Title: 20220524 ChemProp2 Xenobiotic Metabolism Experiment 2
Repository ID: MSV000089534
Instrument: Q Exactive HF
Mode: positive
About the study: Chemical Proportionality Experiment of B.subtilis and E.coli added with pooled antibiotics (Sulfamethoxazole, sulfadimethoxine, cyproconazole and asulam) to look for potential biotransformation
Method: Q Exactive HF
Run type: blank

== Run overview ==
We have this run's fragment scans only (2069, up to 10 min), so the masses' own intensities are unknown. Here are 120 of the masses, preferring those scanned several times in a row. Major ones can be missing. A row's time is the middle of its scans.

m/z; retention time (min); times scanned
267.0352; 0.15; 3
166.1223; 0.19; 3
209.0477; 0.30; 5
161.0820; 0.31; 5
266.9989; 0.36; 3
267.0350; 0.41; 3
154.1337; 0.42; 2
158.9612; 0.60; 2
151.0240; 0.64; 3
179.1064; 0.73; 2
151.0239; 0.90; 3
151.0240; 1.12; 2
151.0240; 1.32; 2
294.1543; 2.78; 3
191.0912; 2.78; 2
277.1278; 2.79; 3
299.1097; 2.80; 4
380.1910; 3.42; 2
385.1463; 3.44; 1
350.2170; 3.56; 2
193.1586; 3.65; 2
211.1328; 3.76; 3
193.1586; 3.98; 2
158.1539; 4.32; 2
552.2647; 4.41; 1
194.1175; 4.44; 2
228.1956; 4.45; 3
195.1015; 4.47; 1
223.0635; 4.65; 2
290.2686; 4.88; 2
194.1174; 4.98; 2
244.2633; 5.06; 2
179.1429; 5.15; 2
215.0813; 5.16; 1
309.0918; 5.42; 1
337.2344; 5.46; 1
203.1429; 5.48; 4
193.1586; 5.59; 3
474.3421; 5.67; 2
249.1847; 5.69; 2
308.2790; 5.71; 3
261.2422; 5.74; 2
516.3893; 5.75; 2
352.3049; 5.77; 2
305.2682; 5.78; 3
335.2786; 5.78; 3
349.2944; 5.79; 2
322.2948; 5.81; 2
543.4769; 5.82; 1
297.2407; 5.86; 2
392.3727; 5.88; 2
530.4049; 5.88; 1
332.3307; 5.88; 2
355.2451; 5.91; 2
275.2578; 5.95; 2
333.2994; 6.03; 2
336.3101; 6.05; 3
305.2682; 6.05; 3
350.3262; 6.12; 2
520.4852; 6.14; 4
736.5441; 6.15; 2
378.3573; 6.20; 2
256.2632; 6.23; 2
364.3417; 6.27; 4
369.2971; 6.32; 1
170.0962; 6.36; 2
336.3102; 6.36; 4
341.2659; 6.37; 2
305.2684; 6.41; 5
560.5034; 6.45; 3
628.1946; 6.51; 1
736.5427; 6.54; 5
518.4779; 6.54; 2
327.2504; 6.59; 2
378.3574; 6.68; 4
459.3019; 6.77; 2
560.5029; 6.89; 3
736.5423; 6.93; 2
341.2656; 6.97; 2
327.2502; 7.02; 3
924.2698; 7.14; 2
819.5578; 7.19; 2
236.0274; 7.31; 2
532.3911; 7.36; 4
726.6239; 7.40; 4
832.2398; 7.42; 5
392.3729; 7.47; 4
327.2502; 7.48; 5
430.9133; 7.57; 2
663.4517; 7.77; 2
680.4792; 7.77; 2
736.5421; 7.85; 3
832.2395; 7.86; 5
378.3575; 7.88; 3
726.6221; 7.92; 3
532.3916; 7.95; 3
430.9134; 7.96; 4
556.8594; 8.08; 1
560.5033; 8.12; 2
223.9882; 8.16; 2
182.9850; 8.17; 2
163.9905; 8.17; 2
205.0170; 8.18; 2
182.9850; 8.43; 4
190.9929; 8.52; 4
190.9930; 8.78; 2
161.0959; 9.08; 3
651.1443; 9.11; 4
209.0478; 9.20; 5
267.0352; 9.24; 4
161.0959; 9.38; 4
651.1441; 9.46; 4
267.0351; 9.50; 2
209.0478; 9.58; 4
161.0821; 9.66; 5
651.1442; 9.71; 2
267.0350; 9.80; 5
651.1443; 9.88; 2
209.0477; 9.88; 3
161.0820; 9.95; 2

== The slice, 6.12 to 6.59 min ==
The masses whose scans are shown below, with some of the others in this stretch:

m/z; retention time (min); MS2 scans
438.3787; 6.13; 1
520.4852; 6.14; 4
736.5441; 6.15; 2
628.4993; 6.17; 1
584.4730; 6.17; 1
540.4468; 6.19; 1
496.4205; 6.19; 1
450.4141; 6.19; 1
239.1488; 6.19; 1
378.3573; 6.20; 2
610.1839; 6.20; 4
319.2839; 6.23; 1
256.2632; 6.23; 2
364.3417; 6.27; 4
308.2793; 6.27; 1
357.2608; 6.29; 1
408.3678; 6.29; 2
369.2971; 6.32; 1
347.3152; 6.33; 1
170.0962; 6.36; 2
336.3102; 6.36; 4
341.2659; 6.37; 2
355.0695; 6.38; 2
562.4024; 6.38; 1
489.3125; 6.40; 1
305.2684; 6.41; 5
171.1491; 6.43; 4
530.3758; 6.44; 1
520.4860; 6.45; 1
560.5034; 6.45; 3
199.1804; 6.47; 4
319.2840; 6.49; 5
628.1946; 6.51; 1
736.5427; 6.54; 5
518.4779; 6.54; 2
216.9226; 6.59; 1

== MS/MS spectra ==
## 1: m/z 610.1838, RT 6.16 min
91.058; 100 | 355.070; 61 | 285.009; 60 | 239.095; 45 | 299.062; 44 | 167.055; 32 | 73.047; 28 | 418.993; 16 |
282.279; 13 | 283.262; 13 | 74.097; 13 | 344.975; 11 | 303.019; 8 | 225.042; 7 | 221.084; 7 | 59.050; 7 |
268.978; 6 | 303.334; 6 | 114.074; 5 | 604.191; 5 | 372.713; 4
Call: Reads as siloxane background ion. Confidence 0.95.

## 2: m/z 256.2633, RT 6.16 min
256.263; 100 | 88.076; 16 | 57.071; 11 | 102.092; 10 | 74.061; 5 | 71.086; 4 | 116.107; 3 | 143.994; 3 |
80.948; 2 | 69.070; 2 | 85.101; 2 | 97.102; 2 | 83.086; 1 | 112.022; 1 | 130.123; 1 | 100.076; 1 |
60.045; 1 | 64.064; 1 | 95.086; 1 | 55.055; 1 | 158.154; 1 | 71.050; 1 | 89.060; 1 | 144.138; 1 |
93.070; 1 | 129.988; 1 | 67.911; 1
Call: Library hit: Palmitamide; C16H33NO; [M+H]+; CCCCCCCCCCCCCCCC(N)=O. In shorthand, FA 16:0 amide. The spectrum does not place double bonds or branches.
Annotated peaks:
55.055: C4H7+
57.071: C4H9+
69.070: C5H9+
71.050: C4H7O+
71.086: C5H11+
74.061: C3H8NO+
83.086: C6H11+
85.101: C6H13+
88.076: C4H10NO+
95.086: C7H11+
97.102: C7H13+
100.076: C5H10NO+
102.092: C5H12NO+
116.107: C6H14NO+
130.123: C7H16NO+
144.138: C8H18NO+
158.154: C9H20NO+ (C7H14 lost)
256.263: C16H34NO+ precursor

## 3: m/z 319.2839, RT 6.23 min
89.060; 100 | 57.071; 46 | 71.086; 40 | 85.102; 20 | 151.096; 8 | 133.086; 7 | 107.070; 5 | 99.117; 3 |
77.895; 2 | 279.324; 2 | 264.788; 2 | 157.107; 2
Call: Level 2: Triethylene Glycol Monododecyl Ether | C18H38O4 | [M+H]+ | CCCCCCCCCCCCOCCOCCOCCO The spectrum does not place double bonds or branches.
Annotated peaks:
57.071: C4H9+
71.086: C5H11+
85.102: C6H13+
99.117: C7H15+
107.070: C4H11O3+
151.096: C6H15O4+

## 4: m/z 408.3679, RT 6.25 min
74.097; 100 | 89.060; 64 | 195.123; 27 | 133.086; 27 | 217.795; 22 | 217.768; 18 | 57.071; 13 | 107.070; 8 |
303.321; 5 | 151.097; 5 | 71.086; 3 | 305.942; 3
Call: The ion is C22H50NO5+. Confidence 0.97. Likely class: Organooxygen compounds.
Annotated peaks:
57.071: C4H9+
107.070: C4H11O3+
151.097: C6H15O4+
195.123: C8H19O5+

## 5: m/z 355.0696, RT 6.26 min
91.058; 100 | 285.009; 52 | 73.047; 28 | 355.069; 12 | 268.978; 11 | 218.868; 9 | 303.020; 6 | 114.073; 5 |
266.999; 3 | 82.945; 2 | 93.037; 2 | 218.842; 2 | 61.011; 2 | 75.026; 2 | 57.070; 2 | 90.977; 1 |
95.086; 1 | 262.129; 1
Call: Reads as siloxane background ion. Confidence 0.95.

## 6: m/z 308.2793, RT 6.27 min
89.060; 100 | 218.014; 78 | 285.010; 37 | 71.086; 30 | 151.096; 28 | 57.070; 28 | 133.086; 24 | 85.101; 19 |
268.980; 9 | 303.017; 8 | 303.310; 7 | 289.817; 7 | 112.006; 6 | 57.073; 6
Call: The ion is C16H38NO4+. Another ion of the same compound would help confirm this. Confidence 0.97.
Annotated peaks:
57.070: C4H9+
71.086: C5H11+
85.101: C6H13+
151.096: C6H15O4+

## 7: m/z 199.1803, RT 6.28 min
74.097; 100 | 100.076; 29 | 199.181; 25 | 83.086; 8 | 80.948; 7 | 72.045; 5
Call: Likely formula C11H22N2O ([M+H]+, ion C11H23N2O+). Confidence 0.96.
Annotated peaks:
72.045: C3H6NO+
74.097: C4H12N+
83.086: C6H11+
100.076: C5H10NO+ (C6H13N lost)
199.181: C11H23N2O+ precursor
Candidates for C11H22N2O [M+H]+, with the chance of each:
3-cyclohexyl-1,1-diethylurea, CCN(CC)C(=O)NC1CCCCC1: 20%
not listed: 80%

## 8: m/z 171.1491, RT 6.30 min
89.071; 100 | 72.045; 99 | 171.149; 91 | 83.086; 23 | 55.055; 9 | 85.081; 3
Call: Likely formula C9H18N2O ([M+H]+, ion C9H19N2O+). Confidence 0.91.
Annotated peaks:
55.055: C4H7+
72.045: C3H6NO+ (C6H13N lost)
83.086: C6H11+ (C3H8N2O lost)
89.071: C3H9N2O+ (C6H10 lost)
171.149: C9H19N2O+ precursor
Candidates for C9H18N2O [M+H]+, with the chance of each:
3-Cyclohexyl-1,1-dimethylurea, CN(C)C(=O)NC1CCCCC1: 28%
not listed: 72%

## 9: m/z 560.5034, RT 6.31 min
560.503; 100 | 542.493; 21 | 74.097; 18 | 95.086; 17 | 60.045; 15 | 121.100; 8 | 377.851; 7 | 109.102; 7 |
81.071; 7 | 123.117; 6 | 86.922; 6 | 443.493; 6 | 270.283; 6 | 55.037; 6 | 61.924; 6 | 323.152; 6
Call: The ion is C36H66NO3+. Confidence 0.95.
Annotated peaks:
60.045: C2H6NO+
74.097: C4H12N+
81.071: C6H9+
95.086: C7H11+
109.102: C8H13+
121.100: C9H13+
123.117: C9H15+
542.493: C36H64NO2+ (H2O lost)
560.503: C36H66NO3+ precursor

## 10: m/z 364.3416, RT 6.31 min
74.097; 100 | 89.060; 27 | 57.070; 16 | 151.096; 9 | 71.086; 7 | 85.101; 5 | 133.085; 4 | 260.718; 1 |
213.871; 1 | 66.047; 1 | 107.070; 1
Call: The ion is C20H46NO4+. Another ion of the same compound would help confirm this. Confidence 0.91.
Annotated peaks:
57.070: C4H9+
71.086: C5H11+
85.101: C6H13+
151.096: C6H15O4+

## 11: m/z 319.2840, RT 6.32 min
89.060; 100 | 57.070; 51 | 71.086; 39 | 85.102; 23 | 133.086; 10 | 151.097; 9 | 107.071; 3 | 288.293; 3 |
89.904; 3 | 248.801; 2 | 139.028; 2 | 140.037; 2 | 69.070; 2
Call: Putatively Triethylene Glycol Monododecyl Ether (C18H38O4, [M+H]+): CCCCCCCCCCCCOCCOCCOCCO Branching and double-bond position are not determined by this spectrum.
Annotated peaks:
57.070: C4H9+
69.070: C5H9+
71.086: C5H11+
85.102: C6H13+
151.097: C6H15O4+

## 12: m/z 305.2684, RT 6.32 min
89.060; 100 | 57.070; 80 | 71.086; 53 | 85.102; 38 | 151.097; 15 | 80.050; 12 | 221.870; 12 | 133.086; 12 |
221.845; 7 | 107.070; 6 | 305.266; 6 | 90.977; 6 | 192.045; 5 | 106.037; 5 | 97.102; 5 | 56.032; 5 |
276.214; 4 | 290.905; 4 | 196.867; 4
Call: Tentatively 2-[2-(2-undecoxyethoxy)ethoxy]ethanol, CCCCCCCCCCCOCCOCCOCCO or a related isomer (C17H36O4, [M+H]+). Confidence 0.69.
Annotated peaks:
57.070: C4H9+
71.086: C5H11+
85.102: C6H13+
97.102: C7H13+
107.070: C4H11O3+
151.097: C6H15O4+
305.266: C17H37O4+ precursor

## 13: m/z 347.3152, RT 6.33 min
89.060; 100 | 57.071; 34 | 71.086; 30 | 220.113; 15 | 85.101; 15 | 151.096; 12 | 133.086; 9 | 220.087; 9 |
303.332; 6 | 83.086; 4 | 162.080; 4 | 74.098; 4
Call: Tentatively 2-[2-(2-tetradecoxyethoxy)ethoxy]ethanol, CCCCCCCCCCCCCCOCCOCCOCCO or a related isomer (C20H42O4, [M+H]+). Confidence 0.70.
Annotated peaks:
57.071: C4H9+
71.086: C5H11+
83.086: C6H11+
85.101: C6H13+
151.096: C6H15O4+

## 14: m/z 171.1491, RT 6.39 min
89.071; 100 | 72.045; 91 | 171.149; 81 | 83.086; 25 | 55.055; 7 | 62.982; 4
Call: Likely formula C9H18N2O ([M+H]+, ion C9H19N2O+). Confidence 0.91.
Annotated peaks:
55.055: C4H7+
72.045: C3H6NO+ (C6H13N lost)
83.086: C6H11+ (C3H8N2O lost)
89.071: C3H9N2O+ (C6H10 lost)
171.149: C9H19N2O+ precursor
Candidates for C9H18N2O [M+H]+, with the chance of each:
3-Cyclohexyl-1,1-dimethylurea, CN(C)C(=O)NC1CCCCC1: 28%
not listed: 72%

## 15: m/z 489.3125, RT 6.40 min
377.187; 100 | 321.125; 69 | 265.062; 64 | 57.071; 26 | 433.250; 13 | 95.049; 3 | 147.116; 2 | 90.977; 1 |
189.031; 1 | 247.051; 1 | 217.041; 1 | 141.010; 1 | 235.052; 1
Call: Likely formula C29H45O4P ([M+H]+, ion C29H46O4P+). Confidence 0.95.
Annotated peaks:
57.071: C4H9+
265.062: C13H14O4P+
321.125: C17H22O4P+
377.187: C21H30O4P+
433.250: C25H38O4P+ (C4H8 lost)

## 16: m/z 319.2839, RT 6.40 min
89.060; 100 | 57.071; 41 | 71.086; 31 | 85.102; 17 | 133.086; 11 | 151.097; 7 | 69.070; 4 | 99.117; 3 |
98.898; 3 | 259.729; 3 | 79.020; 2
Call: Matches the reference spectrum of Triethylene Glycol Monododecyl Ether. Formula C18H38O4, ion [M+H]+, structure CCCCCCCCCCCCOCCOCCOCCO. Chain, branch and double-bond positions are not determined.
Annotated peaks:
57.071: C4H9+
69.070: C5H9+
71.086: C5H11+
85.102: C6H13+
151.097: C6H15O4+

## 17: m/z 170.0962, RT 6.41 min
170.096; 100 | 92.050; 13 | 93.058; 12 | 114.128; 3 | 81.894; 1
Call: The ion is C12H12N+. Confidence 1.00. Likely class: Benzene and substituted derivatives.
Annotated peaks:
92.050: C6H6N+ (C6H6 lost)
93.058: C6H7N+•
170.096: C12H12N+ precursor

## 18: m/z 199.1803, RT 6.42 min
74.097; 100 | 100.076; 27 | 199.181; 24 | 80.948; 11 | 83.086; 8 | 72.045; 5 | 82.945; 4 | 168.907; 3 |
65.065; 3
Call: Likely formula C11H22N2O ([M+H]+, ion C11H23N2O+). Confidence 0.95.
Annotated peaks:
72.045: C3H6NO+
74.097: C4H12N+
83.086: C6H11+
100.076: C5H10NO+ (C6H13N lost)
199.181: C11H23N2O+ precursor
Candidates for C11H22N2O [M+H]+, with the chance of each:
3-cyclohexyl-1,1-diethylurea, CCN(CC)C(=O)NC1CCCCC1: 20%
not listed: 80%

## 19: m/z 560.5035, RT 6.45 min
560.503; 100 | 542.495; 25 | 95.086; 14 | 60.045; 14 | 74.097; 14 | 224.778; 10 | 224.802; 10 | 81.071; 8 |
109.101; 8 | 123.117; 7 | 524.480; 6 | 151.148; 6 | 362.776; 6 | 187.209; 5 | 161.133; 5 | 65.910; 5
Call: Likely formula C36H65NO3 ([M+H]+, ion C36H66NO3+). Confidence 0.72.
Annotated peaks:
60.045: C2H6NO+
74.097: C4H12N+
81.071: C6H9+
95.086: C7H11+
109.101: C8H13+
123.117: C9H15+
151.148: C11H19+
161.133: C12H17+
542.495: C36H64NO2+ (H2O lost)
560.503: C36H66NO3+ precursor
Candidates for C36H65NO3 [M+H]+, with the chance of each:
CC(CCC(O)C(O)C(O)CN)C1CCC2(C)C1CCC1(C)C2CCC2C3(C)CCC(C)C(C)(C)C3CCC21C: 23%
not listed: 77%

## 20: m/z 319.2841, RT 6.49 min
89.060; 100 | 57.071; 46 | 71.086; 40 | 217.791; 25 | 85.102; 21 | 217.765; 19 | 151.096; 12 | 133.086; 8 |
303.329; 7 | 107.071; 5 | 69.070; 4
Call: [M+H]+, C18H38O4, C(CCCCCC)CCCCCOCCOCCOCCO, Triethylene Glycol Monododecyl Ether [level 2] Chain isomers are possible.
Annotated peaks:
57.071: C4H9+
69.070: C5H9+
71.086: C5H11+
85.102: C6H13+
151.096: C6H15O4+

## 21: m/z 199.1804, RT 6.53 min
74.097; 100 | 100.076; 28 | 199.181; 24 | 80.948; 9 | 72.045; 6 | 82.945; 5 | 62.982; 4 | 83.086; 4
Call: Likely formula C11H22N2O ([M+H]+, ion C11H23N2O+). Confidence 0.95.
Annotated peaks:
72.045: C3H6NO+
74.097: C4H12N+
83.086: C6H11+
100.076: C5H10NO+ (C6H13N lost)
199.181: C11H23N2O+ precursor
Candidates for C11H22N2O [M+H]+, with the chance of each:
3-cyclohexyl-1,1-diethylurea, CCN(CC)C(=O)NC1CCCCC1: 20%
not listed: 80%

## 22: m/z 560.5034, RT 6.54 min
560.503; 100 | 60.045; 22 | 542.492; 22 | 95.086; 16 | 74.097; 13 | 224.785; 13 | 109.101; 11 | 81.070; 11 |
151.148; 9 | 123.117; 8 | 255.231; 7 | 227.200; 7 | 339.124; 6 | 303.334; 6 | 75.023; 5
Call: Ion formula probably C36H66NO3+. Confidence 0.58.
Annotated peaks:
60.045: C2H6NO+
74.097: C4H12N+
81.070: C6H9+
95.086: C7H11+
109.101: C8H13+
123.117: C9H15+
151.148: C11H19+
227.200: C14H27O2+
255.231: C16H31O2+
542.492: C36H64NO2+ (H2O lost)
560.503: C36H66NO3+ precursor
Candidates for C36H65NO3 [M+H]+, with the chance of each:
CC(CCC(O)C(O)C(O)CN)C1CCC2(C)C1CCC1(C)C2CCC2C3(C)CCC(C)C(C)(C)C3CCC21C: 12%
not listed: 88%

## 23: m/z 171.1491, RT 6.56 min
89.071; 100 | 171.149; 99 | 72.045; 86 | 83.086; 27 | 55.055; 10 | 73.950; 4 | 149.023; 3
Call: Likely formula C9H18N2O ([M+H]+, ion C9H19N2O+). Confidence 0.90.
Annotated peaks:
55.055: C4H7+
72.045: C3H6NO+ (C6H13N lost)
83.086: C6H11+ (C3H8N2O lost)
89.071: C3H9N2O+ (C6H10 lost)
171.149: C9H19N2O+ precursor
Candidates for C9H18N2O [M+H]+, with the chance of each:
3-Cyclohexyl-1,1-dimethylurea, CN(C)C(=O)NC1CCCCC1: 28%
not listed: 72%

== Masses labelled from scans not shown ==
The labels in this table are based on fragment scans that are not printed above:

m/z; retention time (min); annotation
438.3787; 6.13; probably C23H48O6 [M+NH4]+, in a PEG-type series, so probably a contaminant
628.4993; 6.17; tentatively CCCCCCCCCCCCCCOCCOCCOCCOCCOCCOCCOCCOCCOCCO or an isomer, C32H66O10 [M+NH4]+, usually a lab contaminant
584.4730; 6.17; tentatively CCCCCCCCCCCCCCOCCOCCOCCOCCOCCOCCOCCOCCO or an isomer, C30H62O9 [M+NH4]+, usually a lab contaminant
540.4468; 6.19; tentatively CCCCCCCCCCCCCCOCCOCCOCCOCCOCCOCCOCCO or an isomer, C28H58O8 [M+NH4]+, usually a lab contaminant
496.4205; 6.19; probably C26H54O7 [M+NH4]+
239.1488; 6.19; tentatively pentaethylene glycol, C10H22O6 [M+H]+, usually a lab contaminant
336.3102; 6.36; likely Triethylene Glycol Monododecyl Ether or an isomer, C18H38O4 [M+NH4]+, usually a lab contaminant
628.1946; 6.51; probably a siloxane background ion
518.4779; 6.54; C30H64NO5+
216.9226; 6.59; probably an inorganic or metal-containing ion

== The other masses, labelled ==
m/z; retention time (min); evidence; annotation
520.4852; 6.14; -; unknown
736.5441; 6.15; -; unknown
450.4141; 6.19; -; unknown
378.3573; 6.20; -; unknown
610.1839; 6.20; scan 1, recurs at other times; probably a siloxane background ion (perhaps background, or a peak's tail)
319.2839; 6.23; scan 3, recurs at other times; putatively Triethylene Glycol Monododecyl Ether or an isomer, C18H38O4 [M+H]+, usually a lab contaminant (perhaps background, or a peak's tail)
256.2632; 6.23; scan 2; putatively Palmitamide or an isomer, C16H33NO [M+H]+, usually a lab contaminant
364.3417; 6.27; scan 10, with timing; probably [M+NH4]+ of the molecule that gives 347.3152 (tentatively 2-[2-(2-tetradecoxyethoxy)ethoxy]ethanol or an isomer), usually a lab contaminant
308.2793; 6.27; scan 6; probably C16H38NO4+
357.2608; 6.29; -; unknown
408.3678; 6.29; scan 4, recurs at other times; C22H50NO5+ (perhaps background, or a peak's tail)
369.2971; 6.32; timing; probably [M+Na]+ of the molecule that gives 347.3152 (tentatively 2-[2-(2-tetradecoxyethoxy)ethoxy]ethanol or an isomer), usually a lab contaminant
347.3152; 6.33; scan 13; tentatively 2-[2-(2-tetradecoxyethoxy)ethoxy]ethanol or an isomer, C20H42O4 [M+H]+, usually a lab contaminant
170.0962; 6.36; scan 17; C12H12N+
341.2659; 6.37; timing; probably [M+Na]+ of the molecule that gives 336.3102 (likely Triethylene Glycol Monododecyl Ether or an isomer), usually a lab contaminant
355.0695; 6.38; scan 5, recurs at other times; probably a siloxane background ion (perhaps background, or a peak's tail)
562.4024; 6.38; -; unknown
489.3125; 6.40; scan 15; probably C29H45O4P [M+H]+
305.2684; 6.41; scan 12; tentatively 2-[2-(2-undecoxyethoxy)ethoxy]ethanol or an isomer, C17H36O4 [M+H]+, usually a lab contaminant
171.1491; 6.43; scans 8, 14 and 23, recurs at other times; probably C9H18N2O [M+H]+ (perhaps background, or a peak's tail)
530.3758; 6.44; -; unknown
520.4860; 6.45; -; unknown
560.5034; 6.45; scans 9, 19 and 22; probably C36H65NO3 [M+H]+
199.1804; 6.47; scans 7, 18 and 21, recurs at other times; probably C11H22N2O [M+H]+ (perhaps background, or a peak's tail)
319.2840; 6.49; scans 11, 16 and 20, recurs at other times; putatively Triethylene Glycol Monododecyl Ether or an isomer, C18H38O4 [M+H]+, usually a lab contaminant (perhaps background, or a peak's tail)
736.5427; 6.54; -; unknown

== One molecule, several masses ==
- At 6.33 min, 3 masses probably come from one molecule, tentatively 2-[2-(2-tetradecoxyethoxy)ethoxy]ethanol or an isomer (C20H42O4), usually a lab contaminant: 347.3152 [M+H]+, 369.2971 [M+Na]+ and 364.3417 [M+NH4]+.
- At 6.36 min, 2 masses probably come from one molecule, likely Triethylene Glycol Monododecyl Ether or an isomer (C18H38O4), usually a lab contaminant: 336.3102 [M+NH4]+ and 341.2659 [M+Na]+.